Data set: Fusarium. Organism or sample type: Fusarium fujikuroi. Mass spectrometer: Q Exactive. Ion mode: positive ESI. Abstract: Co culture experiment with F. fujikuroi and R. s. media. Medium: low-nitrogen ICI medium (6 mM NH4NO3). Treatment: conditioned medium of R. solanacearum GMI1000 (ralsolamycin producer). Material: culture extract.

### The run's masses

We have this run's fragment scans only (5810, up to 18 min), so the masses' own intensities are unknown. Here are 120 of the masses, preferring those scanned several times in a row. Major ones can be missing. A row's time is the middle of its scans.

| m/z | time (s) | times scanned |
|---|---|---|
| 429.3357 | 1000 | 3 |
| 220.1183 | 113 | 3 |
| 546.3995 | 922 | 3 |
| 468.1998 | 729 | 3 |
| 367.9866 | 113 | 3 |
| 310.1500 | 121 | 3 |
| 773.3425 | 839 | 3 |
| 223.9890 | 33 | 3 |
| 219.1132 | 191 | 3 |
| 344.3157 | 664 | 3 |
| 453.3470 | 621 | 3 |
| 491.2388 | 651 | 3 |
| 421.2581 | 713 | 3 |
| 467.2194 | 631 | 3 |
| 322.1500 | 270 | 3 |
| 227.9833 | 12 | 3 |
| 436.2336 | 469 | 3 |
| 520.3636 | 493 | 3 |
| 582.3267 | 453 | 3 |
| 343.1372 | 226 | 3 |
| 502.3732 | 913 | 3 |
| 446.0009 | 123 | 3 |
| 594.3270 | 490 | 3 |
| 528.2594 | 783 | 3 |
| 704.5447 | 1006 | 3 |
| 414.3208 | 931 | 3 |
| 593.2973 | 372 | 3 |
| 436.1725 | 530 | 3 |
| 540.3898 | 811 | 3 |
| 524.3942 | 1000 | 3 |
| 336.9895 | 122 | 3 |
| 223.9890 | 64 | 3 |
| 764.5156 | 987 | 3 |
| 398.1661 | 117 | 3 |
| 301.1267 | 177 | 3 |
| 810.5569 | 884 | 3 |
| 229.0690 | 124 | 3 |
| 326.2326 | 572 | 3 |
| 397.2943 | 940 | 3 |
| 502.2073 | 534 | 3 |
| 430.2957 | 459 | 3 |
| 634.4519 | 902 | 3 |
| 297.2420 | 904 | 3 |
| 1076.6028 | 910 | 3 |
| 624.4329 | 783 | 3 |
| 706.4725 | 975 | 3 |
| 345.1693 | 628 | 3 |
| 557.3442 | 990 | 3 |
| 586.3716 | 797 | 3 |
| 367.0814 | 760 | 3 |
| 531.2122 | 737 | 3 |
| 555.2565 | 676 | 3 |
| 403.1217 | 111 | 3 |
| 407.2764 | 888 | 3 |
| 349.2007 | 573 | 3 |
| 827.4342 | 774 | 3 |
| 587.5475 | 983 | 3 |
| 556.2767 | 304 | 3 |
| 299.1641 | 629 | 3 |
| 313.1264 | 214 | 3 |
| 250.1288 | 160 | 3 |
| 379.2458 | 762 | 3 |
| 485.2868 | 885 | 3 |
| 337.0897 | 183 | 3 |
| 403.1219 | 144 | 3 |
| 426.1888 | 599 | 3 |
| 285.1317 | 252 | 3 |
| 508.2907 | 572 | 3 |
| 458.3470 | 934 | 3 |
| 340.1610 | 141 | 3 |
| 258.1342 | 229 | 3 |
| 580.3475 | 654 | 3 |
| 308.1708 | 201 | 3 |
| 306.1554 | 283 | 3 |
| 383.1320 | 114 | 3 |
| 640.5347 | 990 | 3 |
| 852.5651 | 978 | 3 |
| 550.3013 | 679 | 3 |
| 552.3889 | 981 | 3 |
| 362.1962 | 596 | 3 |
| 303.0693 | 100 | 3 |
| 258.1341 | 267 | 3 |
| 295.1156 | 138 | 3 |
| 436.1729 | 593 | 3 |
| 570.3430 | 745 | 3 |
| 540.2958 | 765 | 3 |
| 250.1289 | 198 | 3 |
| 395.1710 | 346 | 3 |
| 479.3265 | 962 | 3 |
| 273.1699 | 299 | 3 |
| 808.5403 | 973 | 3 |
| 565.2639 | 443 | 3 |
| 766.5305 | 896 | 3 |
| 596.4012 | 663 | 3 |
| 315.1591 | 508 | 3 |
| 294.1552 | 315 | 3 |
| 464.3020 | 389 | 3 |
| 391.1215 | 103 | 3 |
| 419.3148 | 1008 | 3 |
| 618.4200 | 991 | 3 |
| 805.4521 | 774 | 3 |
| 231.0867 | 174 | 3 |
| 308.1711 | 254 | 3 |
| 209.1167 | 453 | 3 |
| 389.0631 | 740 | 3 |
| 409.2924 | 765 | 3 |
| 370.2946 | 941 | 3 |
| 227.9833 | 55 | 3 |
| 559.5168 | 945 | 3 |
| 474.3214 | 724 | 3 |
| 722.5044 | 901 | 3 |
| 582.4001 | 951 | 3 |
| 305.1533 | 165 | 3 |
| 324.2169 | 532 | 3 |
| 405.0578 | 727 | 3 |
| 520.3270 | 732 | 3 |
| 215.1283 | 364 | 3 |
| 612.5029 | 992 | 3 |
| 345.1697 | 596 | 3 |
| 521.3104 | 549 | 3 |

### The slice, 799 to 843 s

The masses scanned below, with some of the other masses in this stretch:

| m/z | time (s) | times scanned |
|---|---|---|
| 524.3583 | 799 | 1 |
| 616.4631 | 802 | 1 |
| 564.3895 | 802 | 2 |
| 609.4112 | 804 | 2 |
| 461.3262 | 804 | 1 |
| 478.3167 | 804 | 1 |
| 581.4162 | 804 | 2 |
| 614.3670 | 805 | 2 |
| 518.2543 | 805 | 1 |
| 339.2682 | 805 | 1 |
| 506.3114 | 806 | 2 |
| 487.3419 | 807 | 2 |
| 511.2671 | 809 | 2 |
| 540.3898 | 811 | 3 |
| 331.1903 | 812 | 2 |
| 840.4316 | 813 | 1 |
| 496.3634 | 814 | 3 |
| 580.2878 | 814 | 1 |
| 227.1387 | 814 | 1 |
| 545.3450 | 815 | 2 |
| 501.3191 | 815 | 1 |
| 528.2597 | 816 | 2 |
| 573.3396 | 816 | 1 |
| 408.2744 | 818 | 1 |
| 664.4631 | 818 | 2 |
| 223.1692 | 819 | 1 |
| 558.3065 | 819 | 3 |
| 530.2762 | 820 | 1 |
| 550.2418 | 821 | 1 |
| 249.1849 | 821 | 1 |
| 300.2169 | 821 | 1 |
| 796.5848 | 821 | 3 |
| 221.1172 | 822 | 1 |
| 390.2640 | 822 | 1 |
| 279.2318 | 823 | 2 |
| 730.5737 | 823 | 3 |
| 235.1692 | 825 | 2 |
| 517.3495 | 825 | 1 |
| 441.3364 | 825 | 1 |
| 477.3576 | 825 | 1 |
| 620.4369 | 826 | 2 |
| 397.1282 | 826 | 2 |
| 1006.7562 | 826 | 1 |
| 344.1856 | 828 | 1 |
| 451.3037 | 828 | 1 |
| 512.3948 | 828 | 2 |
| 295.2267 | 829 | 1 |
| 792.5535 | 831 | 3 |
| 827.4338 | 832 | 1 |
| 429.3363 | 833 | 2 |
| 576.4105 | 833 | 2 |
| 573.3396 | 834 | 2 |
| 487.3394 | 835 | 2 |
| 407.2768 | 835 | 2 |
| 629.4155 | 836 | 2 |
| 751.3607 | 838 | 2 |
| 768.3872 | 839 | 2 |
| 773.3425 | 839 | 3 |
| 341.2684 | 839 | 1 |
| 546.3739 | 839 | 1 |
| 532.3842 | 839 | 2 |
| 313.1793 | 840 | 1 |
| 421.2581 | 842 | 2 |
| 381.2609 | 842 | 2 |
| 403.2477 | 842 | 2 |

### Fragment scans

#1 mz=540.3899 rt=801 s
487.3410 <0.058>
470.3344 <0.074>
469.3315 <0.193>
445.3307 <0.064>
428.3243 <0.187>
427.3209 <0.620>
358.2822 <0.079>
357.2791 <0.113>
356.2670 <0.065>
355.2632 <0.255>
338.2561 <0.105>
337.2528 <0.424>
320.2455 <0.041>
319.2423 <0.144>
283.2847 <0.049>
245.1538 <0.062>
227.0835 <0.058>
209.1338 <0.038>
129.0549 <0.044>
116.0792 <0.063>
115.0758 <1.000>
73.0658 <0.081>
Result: Ion C30H54NO7+, likely [M+NH4]+ of C30H50O7; structure open. Class: Steroids and steroid derivatives.
Annotated peaks:
487.3410 C30H47O5+
469.3315 C30H45O4+
445.3307 C28H45O4+
427.3209 C28H43O3+
245.1538 C16H21O2+
129.0549 C6H9O3+
115.0758 C6H11O2+
73.0658 C4H9O+

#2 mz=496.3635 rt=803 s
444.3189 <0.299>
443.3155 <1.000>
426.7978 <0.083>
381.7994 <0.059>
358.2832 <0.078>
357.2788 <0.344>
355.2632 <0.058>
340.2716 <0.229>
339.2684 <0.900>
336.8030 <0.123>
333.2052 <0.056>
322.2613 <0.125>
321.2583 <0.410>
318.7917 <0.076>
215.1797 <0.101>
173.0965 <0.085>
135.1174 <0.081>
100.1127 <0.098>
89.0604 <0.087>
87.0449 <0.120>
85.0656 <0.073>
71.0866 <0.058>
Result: [M+NH4]+ of C28H46O6; a weak lead is CCOC(=O)COC(=O)CCC(C)C1CCC2C3CCC4CC(O)CCC4(C)C3CC(O)C12C or something close to it. Some main peaks are unassigned, so the spectrum may be mixed.

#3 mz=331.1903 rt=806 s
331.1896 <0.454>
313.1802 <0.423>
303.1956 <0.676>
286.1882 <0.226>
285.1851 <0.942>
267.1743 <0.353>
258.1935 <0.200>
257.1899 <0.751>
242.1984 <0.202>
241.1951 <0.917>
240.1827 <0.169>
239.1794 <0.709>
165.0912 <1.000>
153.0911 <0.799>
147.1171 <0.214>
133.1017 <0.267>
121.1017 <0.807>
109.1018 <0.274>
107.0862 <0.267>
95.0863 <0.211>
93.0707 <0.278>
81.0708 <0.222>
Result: The ion is C20H27O4+.
Annotated peaks:
331.1896 C20H27O4+ (precursor)
313.1802 C20H25O3+
303.1956 C19H27O3+
285.1851 C19H25O2+
267.1743 C19H23O+
257.1899 C18H25O+
241.1951 C18H25+
239.1794 C18H23+
165.0912 C10H13O2+
153.0911 C9H13O2+
147.1171 C11H15+
133.1017 C10H13+
121.1017 C9H13+
109.1018 C8H13+
107.0862 C8H11+
95.0863 C7H11+
93.0707 C7H9+
81.0708 C6H9+

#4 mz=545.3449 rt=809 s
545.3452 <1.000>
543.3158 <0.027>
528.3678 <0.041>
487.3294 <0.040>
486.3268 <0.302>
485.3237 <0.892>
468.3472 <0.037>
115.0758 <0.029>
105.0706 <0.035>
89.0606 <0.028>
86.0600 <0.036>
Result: Comes out with scan 1, and the two masses fit one molecule, C30H50O7, as [M+NH4]+ there and [M+Na]+ here. So this ion is probably C30H50NaO7+.
Annotated peaks:
545.3452 C30H50NaO7+ (precursor)
485.3237 C28H46NaO5+

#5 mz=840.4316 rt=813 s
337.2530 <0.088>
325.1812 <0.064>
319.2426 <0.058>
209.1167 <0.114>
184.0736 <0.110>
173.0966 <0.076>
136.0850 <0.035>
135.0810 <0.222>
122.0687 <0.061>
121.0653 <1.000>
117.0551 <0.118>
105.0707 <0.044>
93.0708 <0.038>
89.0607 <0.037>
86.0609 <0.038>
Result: By mass alone: 117.0551 C5H9O3+. No confident formula. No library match.

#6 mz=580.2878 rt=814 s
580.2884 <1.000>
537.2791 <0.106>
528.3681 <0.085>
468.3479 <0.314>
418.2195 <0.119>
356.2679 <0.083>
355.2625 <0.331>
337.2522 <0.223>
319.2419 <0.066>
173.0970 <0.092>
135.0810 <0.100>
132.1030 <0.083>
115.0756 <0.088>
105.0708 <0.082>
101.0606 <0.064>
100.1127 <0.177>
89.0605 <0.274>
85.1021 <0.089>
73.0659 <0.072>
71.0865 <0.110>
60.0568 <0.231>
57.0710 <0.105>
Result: By mass alone: 132.1030 C6H14NO2+, 105.0708 C8H9+, 101.0606 C5H9O2+, 100.1127 C6H14N+, 89.0605 C4H9O2+, 85.1021 C6H13+, 73.0659 C4H9O+, 71.0865 C5H11+. Often a marker: 89.0605 (polyethylene glycol unit); isomers are possible. No confident formula. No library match.

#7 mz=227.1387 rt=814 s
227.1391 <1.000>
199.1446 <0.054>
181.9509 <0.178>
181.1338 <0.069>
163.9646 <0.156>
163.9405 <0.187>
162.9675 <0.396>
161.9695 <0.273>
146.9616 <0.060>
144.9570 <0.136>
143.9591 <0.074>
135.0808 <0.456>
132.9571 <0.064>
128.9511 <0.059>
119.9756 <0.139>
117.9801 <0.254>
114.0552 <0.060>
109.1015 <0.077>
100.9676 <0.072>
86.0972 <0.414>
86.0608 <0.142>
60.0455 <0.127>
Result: Ion C11H19N2O3+, likely [M+H]+ of C11H18N2O3; structure open.

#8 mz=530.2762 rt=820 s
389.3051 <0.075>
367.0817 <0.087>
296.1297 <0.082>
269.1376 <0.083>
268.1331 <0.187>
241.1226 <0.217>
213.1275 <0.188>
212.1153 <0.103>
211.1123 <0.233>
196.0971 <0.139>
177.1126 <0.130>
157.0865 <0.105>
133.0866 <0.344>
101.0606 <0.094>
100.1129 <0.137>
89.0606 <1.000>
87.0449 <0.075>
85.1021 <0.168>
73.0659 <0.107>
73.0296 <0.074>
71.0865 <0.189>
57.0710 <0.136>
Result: By mass alone: 157.0865 C8H13O3+, 133.0866 C6H13O3+, 101.0606 C5H9O2+, 100.1129 C6H14N+, 89.0606 C4H9O2+, 87.0449 C4H7O2+, 85.1021 C6H13+, 73.0659 C4H9O+, 71.0865 C5H11+. Often a marker: 133.0866 (polyethylene glycol unit), 89.0606 (polyethylene glycol unit); isomers are possible. Tentative formulas, best first: C26H44NO8S+ 0.09. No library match.

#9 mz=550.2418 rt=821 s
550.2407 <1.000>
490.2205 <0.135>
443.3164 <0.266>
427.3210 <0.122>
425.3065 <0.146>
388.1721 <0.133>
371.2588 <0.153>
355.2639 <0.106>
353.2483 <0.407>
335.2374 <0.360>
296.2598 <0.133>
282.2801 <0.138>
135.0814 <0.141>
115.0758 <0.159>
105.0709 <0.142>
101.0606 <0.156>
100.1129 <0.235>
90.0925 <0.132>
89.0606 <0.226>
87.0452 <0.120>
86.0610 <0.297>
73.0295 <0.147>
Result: Ion C29H37NNaO8+, likely [M+Na]+ of C29H37NO8; structure open. This ion alone may not settle the call.
Annotated peaks:
550.2407 C29H37NNaO8+ (precursor)
490.2205 C27H33NNaO6+
388.1721 C19H27NNaO6+
371.2588 C24H35O3+
355.2639 C24H35O2+
353.2483 C24H33O2+
115.0758 C6H11O2+
105.0709 C8H9+
101.0606 C5H9O2+
100.1129 C6H14N+
90.0925 C4H12NO+
87.0452 C4H7O2+
86.0610 C4H8NO+
73.0295 C3H5O2+

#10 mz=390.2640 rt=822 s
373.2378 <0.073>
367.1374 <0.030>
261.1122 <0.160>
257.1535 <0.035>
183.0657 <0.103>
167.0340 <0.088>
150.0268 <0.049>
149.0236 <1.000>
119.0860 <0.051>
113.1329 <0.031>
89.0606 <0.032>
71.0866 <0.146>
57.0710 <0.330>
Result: Best ion formula, uncertain: C23H36NO4+.
Annotated peaks:
373.2378 C23H33O4+
261.1122 C15H17O4+
183.0657 C9H11O4+
167.0340 C8H7O4+
149.0236 C8H5O3+
119.0860 C9H11+
71.0866 C5H11+
57.0710 C4H9+

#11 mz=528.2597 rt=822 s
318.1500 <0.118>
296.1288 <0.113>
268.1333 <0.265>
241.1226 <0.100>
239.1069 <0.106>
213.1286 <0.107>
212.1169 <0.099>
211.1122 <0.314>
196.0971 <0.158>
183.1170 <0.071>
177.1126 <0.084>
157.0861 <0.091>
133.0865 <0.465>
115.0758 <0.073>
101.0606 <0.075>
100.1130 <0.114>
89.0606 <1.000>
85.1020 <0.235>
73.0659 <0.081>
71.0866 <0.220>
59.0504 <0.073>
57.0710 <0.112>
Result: Ion C29H38NO8+, likely [M+H]+ of C29H37NO8; structure open.
Annotated peaks:
318.1500 C21H20NO2+
296.1288 C18H18NO3+
268.1333 C17H18NO2+
241.1226 C16H17O2+
239.1069 C16H15O2+
213.1286 C15H17O+
211.1122 C15H15O+
196.0971 C10H14NO3+
183.1170 C14H15+
157.0861 C8H13O3+
115.0758 C6H11O2+
101.0606 C5H9O2+
100.1130 C6H14N+
85.1020 C6H13+
73.0659 C4H9O+
71.0866 C5H11+
57.0710 C4H9+

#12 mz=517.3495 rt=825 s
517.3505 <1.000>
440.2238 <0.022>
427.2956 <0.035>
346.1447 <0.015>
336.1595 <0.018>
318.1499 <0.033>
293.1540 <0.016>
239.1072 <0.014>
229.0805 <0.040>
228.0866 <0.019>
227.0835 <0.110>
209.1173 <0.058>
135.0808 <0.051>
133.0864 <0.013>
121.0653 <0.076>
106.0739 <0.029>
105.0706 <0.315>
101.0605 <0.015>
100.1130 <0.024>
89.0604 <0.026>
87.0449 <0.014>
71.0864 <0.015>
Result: Likely CC(CCC(=O)OCCCCCO)C1CCC2C3C(O)CC4CC(O)CCC4(C)C3CC(O)C12C or a close isomer (C29H50O6, [M+Na]+). Class: Steroids and steroid derivatives. This ion alone may not settle the call.
Annotated peaks:
517.3505 C29H50NaO6+ (precursor)
239.1072 C16H15O2+
209.1173 C12H17O3+
105.0706 C8H9+
101.0605 C5H9O2+
87.0449 C4H7O2+
71.0864 C5H11+

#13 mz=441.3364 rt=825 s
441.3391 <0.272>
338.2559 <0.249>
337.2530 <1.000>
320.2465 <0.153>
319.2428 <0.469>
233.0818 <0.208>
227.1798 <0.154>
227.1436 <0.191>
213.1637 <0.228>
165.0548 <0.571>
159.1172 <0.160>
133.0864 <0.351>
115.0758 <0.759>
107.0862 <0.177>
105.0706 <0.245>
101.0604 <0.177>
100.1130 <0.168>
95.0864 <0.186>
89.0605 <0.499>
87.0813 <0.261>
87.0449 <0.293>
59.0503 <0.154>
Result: Best ion formula, uncertain: C29H45O3+.
Annotated peaks:
441.3391 C29H45O3+ (precursor)
337.2530 C24H33O+
227.1798 C17H23+
227.1436 C16H19O+
213.1637 C16H21+
165.0548 C9H9O3+
159.1172 C12H15+
115.0758 C6H11O2+
107.0862 C8H11+
105.0706 C8H9+
101.0604 C5H9O2+
95.0864 C7H11+
87.0813 C5H11O+
87.0449 C4H7O2+
59.0503 C3H7O+

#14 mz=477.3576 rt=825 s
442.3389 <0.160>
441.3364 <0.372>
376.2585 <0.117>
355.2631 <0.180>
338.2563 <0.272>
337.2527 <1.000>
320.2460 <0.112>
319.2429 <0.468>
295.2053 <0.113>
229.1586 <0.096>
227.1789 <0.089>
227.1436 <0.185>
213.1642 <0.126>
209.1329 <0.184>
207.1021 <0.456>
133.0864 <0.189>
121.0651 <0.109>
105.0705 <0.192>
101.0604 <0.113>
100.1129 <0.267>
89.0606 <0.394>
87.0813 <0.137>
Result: Ion C29H49O5+, likely [M+H]+ of C29H48O5; structure open.

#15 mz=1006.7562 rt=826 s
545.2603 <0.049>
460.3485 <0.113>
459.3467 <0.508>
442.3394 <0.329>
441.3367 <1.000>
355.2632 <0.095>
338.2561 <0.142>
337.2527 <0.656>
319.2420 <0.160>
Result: Likely CC(CCC(=O)OCCCCCO)C1CCC2C3C(O)CC4CC(O)CCC4(C)C3CC(O)C12C or a close isomer (C29H50O6, [2M+NH4]+). Class: Steroids and steroid derivatives. This ion alone may not settle the call.
Annotated peaks:
459.3467 C29H47O4+
441.3367 C29H45O3+
355.2632 C24H35O2+
337.2527 C24H33O+
319.2420 C24H31+

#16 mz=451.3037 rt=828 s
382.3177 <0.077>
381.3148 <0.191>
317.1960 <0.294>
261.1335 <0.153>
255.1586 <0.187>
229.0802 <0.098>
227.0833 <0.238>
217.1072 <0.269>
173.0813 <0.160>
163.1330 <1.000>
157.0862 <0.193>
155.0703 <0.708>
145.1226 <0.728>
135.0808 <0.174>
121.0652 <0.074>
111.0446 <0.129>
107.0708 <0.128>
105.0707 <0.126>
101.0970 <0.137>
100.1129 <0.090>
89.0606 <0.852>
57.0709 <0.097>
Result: By mass alone: 163.1330 C8H19O3+, 111.0446 C6H7O2+, 107.0708 C4H11O3+, 105.0707 C8H9+, 101.0970 C6H13O+, 100.1129 C6H14N+, 89.0606 C4H9O2+, 57.0709 C4H9+. Often a marker: 89.0606 (polyethylene glycol unit); isomers are possible. Tentative formulas, best first: C26H43O6+ 0.42. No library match.

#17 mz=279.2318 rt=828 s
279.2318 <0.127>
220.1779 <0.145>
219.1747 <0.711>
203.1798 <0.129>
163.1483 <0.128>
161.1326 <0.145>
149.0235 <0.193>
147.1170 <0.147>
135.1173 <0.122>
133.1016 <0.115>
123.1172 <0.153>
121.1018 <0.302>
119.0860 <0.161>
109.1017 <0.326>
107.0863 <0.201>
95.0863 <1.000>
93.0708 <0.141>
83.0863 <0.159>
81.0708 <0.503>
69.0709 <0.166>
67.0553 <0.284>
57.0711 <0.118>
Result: The ion is C18H31O2+. Possibly formed in the source.
Annotated peaks:
279.2318 C18H31O2+ (precursor)
219.1747 C15H23O+
203.1798 C15H23+
163.1483 C12H19+
161.1326 C12H17+
147.1170 C11H15+
135.1173 C10H15+
133.1016 C10H13+
123.1172 C9H15+
121.1018 C9H13+
119.0860 C9H11+
109.1017 C8H13+
107.0863 C8H11+
95.0863 C7H11+
93.0708 C7H9+
83.0863 C6H11+
81.0708 C6H9+
69.0709 C5H9+
67.0553 C5H7+
57.0711 C4H9+

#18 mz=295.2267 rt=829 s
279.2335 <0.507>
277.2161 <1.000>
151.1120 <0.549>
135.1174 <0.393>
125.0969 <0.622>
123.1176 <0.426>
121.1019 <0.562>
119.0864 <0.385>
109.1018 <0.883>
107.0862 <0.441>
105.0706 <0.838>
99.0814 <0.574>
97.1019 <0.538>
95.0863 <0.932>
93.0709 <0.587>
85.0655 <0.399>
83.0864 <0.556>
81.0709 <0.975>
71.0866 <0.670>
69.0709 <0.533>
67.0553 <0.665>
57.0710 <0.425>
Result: The ion is C18H31O3+.
Annotated peaks:
277.2161 C18H29O2+
151.1120 C10H15O+
135.1174 C10H15+
125.0969 C8H13O+
123.1176 C9H15+
121.1019 C9H13+
119.0864 C9H11+
109.1018 C8H13+
107.0862 C8H11+
105.0706 C8H9+
99.0814 C6H11O+
97.1019 C7H13+
95.0863 C7H11+
93.0709 C7H9+
85.0655 C5H9O+
83.0864 C6H11+
81.0709 C6H9+
71.0866 C5H11+
69.0709 C5H9+
67.0553 C5H7+
57.0710 C4H9+

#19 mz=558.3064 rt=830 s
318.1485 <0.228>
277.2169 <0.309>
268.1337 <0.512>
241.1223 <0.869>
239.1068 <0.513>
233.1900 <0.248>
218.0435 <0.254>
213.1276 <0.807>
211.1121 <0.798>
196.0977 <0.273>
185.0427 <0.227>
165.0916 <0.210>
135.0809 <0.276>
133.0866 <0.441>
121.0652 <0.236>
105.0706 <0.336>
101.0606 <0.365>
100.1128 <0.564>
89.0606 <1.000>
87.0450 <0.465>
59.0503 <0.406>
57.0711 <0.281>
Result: Best ion formula, uncertain: C31H44NO8+.
Annotated peaks:
318.1485 C18H22O5+•
277.2169 C18H29O2+
268.1337 C17H18NO2+
241.1223 C16H17O2+
239.1068 C16H15O2+
233.1900 C16H25O+
218.0435 C8H10O7+•
213.1276 C15H17O+
211.1121 C15H15O+
196.0977 C10H14NO3+
165.0916 C10H13O2+
105.0706 C8H9+
101.0606 C5H9O2+
100.1128 C6H14N+
87.0450 C4H7O2+
59.0503 C3H7O+

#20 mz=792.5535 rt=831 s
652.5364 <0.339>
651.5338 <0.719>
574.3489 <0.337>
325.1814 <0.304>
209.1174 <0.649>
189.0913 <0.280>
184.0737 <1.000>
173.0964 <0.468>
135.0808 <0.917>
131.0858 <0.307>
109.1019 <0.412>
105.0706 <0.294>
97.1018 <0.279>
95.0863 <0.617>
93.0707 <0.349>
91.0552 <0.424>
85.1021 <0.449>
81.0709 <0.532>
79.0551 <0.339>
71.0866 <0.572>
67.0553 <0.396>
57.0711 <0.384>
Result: The ion is C45H79NO8P+. Class: Glycerophospholipids.
Annotated peaks:
574.3489 C29H53NO8P+
325.1814 C21H25O3+
209.1174 C12H17O3+
189.0913 C12H13O2+
184.0737 C5H15NO4P+
173.0964 C12H13O+
131.0858 C10H11+
109.1019 C8H13+
105.0706 C8H9+
97.1018 C7H13+
95.0863 C7H11+
93.0707 C7H9+
91.0552 C7H7+
85.1021 C6H13+
81.0709 C6H9+
79.0551 C6H7+
71.0866 C5H11+
67.0553 C5H7+
57.0711 C4H9+

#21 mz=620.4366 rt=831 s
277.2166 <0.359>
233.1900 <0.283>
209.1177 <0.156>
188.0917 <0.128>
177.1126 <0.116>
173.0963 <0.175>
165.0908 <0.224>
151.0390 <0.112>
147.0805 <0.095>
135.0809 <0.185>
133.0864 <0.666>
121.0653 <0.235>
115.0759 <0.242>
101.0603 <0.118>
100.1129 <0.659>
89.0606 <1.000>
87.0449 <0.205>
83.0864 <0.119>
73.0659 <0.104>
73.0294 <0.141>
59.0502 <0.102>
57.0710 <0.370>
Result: Best ion formula, uncertain: C32H62NO10+.
Annotated peaks:
277.2166 C18H29O2+
233.1900 C16H25O+
209.1177 C12H17O3+
188.0917 C8H14NO4+
177.1126 C8H17O4+
173.0963 C12H13O+
165.0908 C10H13O2+
151.0390 C8H7O3+
147.0805 C10H11O+
133.0864 C6H13O3+
115.0759 C6H11O2+
101.0603 C5H9O2+
89.0606 C4H9O2+
87.0449 C4H7O2+
83.0864 C6H11+
73.0659 C4H9O+
73.0294 C3H5O2+
59.0502 C3H7O+
57.0710 C4H9+

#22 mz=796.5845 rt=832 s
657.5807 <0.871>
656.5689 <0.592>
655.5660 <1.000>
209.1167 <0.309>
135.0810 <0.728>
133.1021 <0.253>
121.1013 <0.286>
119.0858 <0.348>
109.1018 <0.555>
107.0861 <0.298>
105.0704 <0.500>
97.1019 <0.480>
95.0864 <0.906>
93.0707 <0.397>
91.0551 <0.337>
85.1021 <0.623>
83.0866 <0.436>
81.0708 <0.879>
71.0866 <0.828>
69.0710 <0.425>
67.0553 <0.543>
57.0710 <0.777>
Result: Fragments are those of a phosphatidylethanolamine. Mass fits PE 40:4, C45H82NO8P, as [M+H]+.
Annotated peaks:
657.5807 C43H77O4+
655.5660 C43H75O4+
133.1021 C10H13+
121.1013 C9H13+
119.0858 C9H11+
109.1018 C8H13+
107.0861 C8H11+
105.0704 C8H9+
97.1019 C7H13+
95.0864 C7H11+
93.0707 C7H9+
91.0551 C7H7+
85.1021 C6H13+
83.0866 C6H11+
81.0708 C6H9+
71.0866 C5H11+
69.0710 C5H9+
67.0553 C5H7+
57.0710 C4H9+

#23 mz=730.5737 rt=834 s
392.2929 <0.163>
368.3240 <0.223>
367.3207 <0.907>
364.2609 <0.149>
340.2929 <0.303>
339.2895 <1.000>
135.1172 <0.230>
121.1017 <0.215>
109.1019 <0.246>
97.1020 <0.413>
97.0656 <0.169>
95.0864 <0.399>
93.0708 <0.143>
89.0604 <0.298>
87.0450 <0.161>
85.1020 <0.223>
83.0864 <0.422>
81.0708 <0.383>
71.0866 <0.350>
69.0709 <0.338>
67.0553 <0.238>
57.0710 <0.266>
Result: The ion is C41H81NO7P+. Class: Glycerophospholipids.
Annotated peaks:
392.2929 C20H43NO4P+
367.3207 C23H43O3+
364.2609 C18H39NO4P+
339.2895 C21H39O3+
135.1172 C10H15+
121.1017 C9H13+
109.1019 C8H13+
97.1020 C7H13+
97.0656 C6H9O+
95.0864 C7H11+
93.0708 C7H9+
87.0450 C4H7O2+
85.1020 C6H13+
83.0864 C6H11+
81.0708 C6H9+
71.0866 C5H11+
69.0709 C5H9+
67.0553 C5H7+
57.0710 C4H9+

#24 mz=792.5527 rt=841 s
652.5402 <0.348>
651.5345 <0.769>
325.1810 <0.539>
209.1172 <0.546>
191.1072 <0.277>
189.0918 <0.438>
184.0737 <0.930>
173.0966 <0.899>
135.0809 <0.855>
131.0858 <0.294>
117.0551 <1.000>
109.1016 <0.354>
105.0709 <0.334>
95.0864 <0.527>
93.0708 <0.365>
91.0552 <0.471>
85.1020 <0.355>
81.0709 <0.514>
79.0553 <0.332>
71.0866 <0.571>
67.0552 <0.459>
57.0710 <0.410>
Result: The ion is C45H79NO8P+. Class: Glycerophospholipids.
Annotated peaks:
325.1810 C21H25O3+
209.1172 C12H17O3+
191.1072 C12H15O2+
189.0918 C12H13O2+
184.0737 C5H15NO4P+
173.0966 C12H13O+
131.0858 C10H11+
117.0551 C5H9O3+
109.1016 C8H13+
105.0709 C8H9+
95.0864 C7H11+
93.0708 C7H9+
91.0552 C7H7+
85.1020 C6H13+
81.0709 C6H9+
79.0553 C6H7+
71.0866 C5H11+
67.0552 C5H7+
57.0710 C4H9+

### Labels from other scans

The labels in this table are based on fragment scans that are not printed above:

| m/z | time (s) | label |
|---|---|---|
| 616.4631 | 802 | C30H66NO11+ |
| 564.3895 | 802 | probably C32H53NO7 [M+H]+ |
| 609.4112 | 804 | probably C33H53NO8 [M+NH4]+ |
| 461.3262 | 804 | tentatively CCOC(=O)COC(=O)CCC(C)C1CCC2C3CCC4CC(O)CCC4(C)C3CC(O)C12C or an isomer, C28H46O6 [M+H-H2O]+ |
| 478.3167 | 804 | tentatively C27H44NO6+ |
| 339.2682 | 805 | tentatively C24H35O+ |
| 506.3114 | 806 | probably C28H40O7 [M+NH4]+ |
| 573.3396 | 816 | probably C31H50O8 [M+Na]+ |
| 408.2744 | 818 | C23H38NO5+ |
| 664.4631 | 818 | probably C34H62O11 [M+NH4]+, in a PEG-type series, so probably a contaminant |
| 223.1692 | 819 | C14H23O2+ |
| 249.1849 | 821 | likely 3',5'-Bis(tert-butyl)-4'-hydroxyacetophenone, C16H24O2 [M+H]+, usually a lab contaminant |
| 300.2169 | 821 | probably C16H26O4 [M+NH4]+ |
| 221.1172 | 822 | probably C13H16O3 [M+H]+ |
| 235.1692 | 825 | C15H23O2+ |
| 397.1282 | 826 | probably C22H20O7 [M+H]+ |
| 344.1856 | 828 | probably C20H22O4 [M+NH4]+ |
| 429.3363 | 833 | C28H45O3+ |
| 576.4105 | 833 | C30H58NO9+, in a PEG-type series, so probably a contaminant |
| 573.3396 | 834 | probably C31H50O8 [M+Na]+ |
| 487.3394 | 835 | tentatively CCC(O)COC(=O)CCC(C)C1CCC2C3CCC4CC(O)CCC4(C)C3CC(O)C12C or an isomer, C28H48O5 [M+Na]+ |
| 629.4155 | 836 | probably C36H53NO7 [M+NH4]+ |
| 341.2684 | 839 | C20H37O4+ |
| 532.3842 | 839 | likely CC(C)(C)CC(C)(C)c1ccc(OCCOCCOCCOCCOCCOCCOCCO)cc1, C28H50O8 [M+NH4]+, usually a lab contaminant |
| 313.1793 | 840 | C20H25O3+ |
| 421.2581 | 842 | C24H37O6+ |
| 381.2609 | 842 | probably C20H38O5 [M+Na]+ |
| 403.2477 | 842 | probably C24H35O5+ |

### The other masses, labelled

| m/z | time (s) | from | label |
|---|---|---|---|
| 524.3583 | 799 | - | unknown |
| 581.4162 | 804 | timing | probably [M+NH4]+ of the molecule that gives 564.3895 (C32H53NO7) |
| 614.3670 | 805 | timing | probably [M+Na]+ of the molecule that gives 609.4112 (C33H53NO8) |
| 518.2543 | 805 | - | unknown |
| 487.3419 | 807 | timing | probably [M+H-2H2O]+ of the molecule that gives 540.3898 (C30H50O7) |
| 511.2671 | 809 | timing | probably [M+Na]+ of the molecule that gives 506.3114 (C28H40O7) |
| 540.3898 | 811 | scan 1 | probably C30H50O7 [M+NH4]+ |
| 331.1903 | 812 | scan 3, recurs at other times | C20H27O4+ (perhaps background, or a peak's tail) |
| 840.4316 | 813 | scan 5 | unknown |
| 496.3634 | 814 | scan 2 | tentatively CCOC(=O)COC(=O)CCC(C)C1CCC2C3CCC4CC(O)CCC4(C)C3CC(O)C12C or an isomer, C28H46O6 [M+NH4]+ (the spectrum may be mixed) |
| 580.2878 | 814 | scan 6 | unknown |
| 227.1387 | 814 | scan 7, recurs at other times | probably C11H18N2O3 [M+H]+ (perhaps background, or a peak's tail) |
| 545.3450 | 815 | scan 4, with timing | probably [M+Na]+ of the molecule that gives 540.3898 (C30H50O7) |
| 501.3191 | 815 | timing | probably [M+Na]+ of the molecule that gives 496.3634 (C28H46O6) |
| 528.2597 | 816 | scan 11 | probably C29H37NO8 [M+H]+ |
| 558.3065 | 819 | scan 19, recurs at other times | tentatively C31H44NO8+ (perhaps background, or a peak's tail) |
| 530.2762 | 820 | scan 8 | unknown |
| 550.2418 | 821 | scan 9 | probably C29H37NO8 [M+Na]+ |
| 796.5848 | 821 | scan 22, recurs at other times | PE 40:4, C45H82NO8P [M+H]+ (perhaps background, or a peak's tail) |
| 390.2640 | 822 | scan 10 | tentatively C23H36NO4+ |
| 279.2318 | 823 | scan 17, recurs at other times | C18H31O2+ (perhaps background, or a peak's tail) |
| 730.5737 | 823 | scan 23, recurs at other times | C41H81NO7P+ (perhaps background, or a peak's tail) |
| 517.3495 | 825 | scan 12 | likely CC(CCC(=O)OCCCCCO)C1CCC2C3C(O)CC4CC(O)CCC4(C)C3CC(O)C12C or an isomer, C29H50O6 [M+Na]+ |
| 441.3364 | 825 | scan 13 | tentatively C29H45O3+ |
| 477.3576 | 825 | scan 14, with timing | probably [M+H-H2O]+ of the molecule that gives 1006.7562 (C29H50O6) |
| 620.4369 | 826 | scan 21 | tentatively C32H62NO10+, in a PEG-type series, so probably a contaminant |
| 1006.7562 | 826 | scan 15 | likely CC(CCC(=O)OCCCCCO)C1CCC2C3C(O)CC4CC(O)CCC4(C)C3CC(O)C12C or an isomer, C29H50O6 [2M+NH4]+ |
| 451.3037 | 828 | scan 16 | unknown |
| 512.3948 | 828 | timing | probably [M+NH4]+ of the molecule that gives 517.3495 (C29H50O6) |
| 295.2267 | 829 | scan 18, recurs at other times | C18H31O3+ (perhaps background, or a peak's tail) |
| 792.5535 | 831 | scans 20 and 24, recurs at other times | C45H79NO8P+ (perhaps background, or a peak's tail) |
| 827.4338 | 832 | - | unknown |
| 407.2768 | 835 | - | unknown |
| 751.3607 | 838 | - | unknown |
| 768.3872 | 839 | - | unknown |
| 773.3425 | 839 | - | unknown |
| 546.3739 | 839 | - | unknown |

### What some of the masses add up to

- At 802 s, 2 masses probably come from one molecule, C32H53NO7: 564.3895 [M+H]+ and 581.4162 [M+NH4]+.
- At 804 s, 2 masses probably come from one molecule, C33H53NO8: 609.4112 [M+NH4]+ and 614.3670 [M+Na]+.
- At 806 s, 2 masses probably come from one molecule, C28H40O7: 506.3114 [M+NH4]+ and 511.2671 [M+Na]+.
- At 811 s, 3 masses probably come from one molecule, C30H50O7: 540.3898 [M+NH4]+, 545.3450 [M+Na]+ and 487.3419 [M+H-2H2O]+.
- At 814 s, 2 masses probably come from one molecule, tentatively CCOC(=O)COC(=O)CCC(C)C1CCC2C3CCC4CC(O)CCC4(C)C3CC(O)C12C or an isomer (C28H46O6): 496.3634 [M+NH4]+ and 501.3191 [M+Na]+.
- At 825 s, 2 masses probably come from one molecule, likely CC(CCC(=O)OCCCCCO)C1CCC2C3C(O)CC4CC(O)CCC4(C)C3CC(O)C12C or an isomer (C29H50O6): 517.3495 [M+Na]+ and 512.3948 [M+NH4]+.
- At 826 s, 2 masses probably come from one molecule, likely CC(CCC(=O)OCCCCCO)C1CCC2C3C(O)CC4CC(O)CCC4(C)C3CC(O)C12C or an isomer (C29H50O6): 1006.7562 [2M+NH4]+ and 477.3576 [M+H-H2O]+.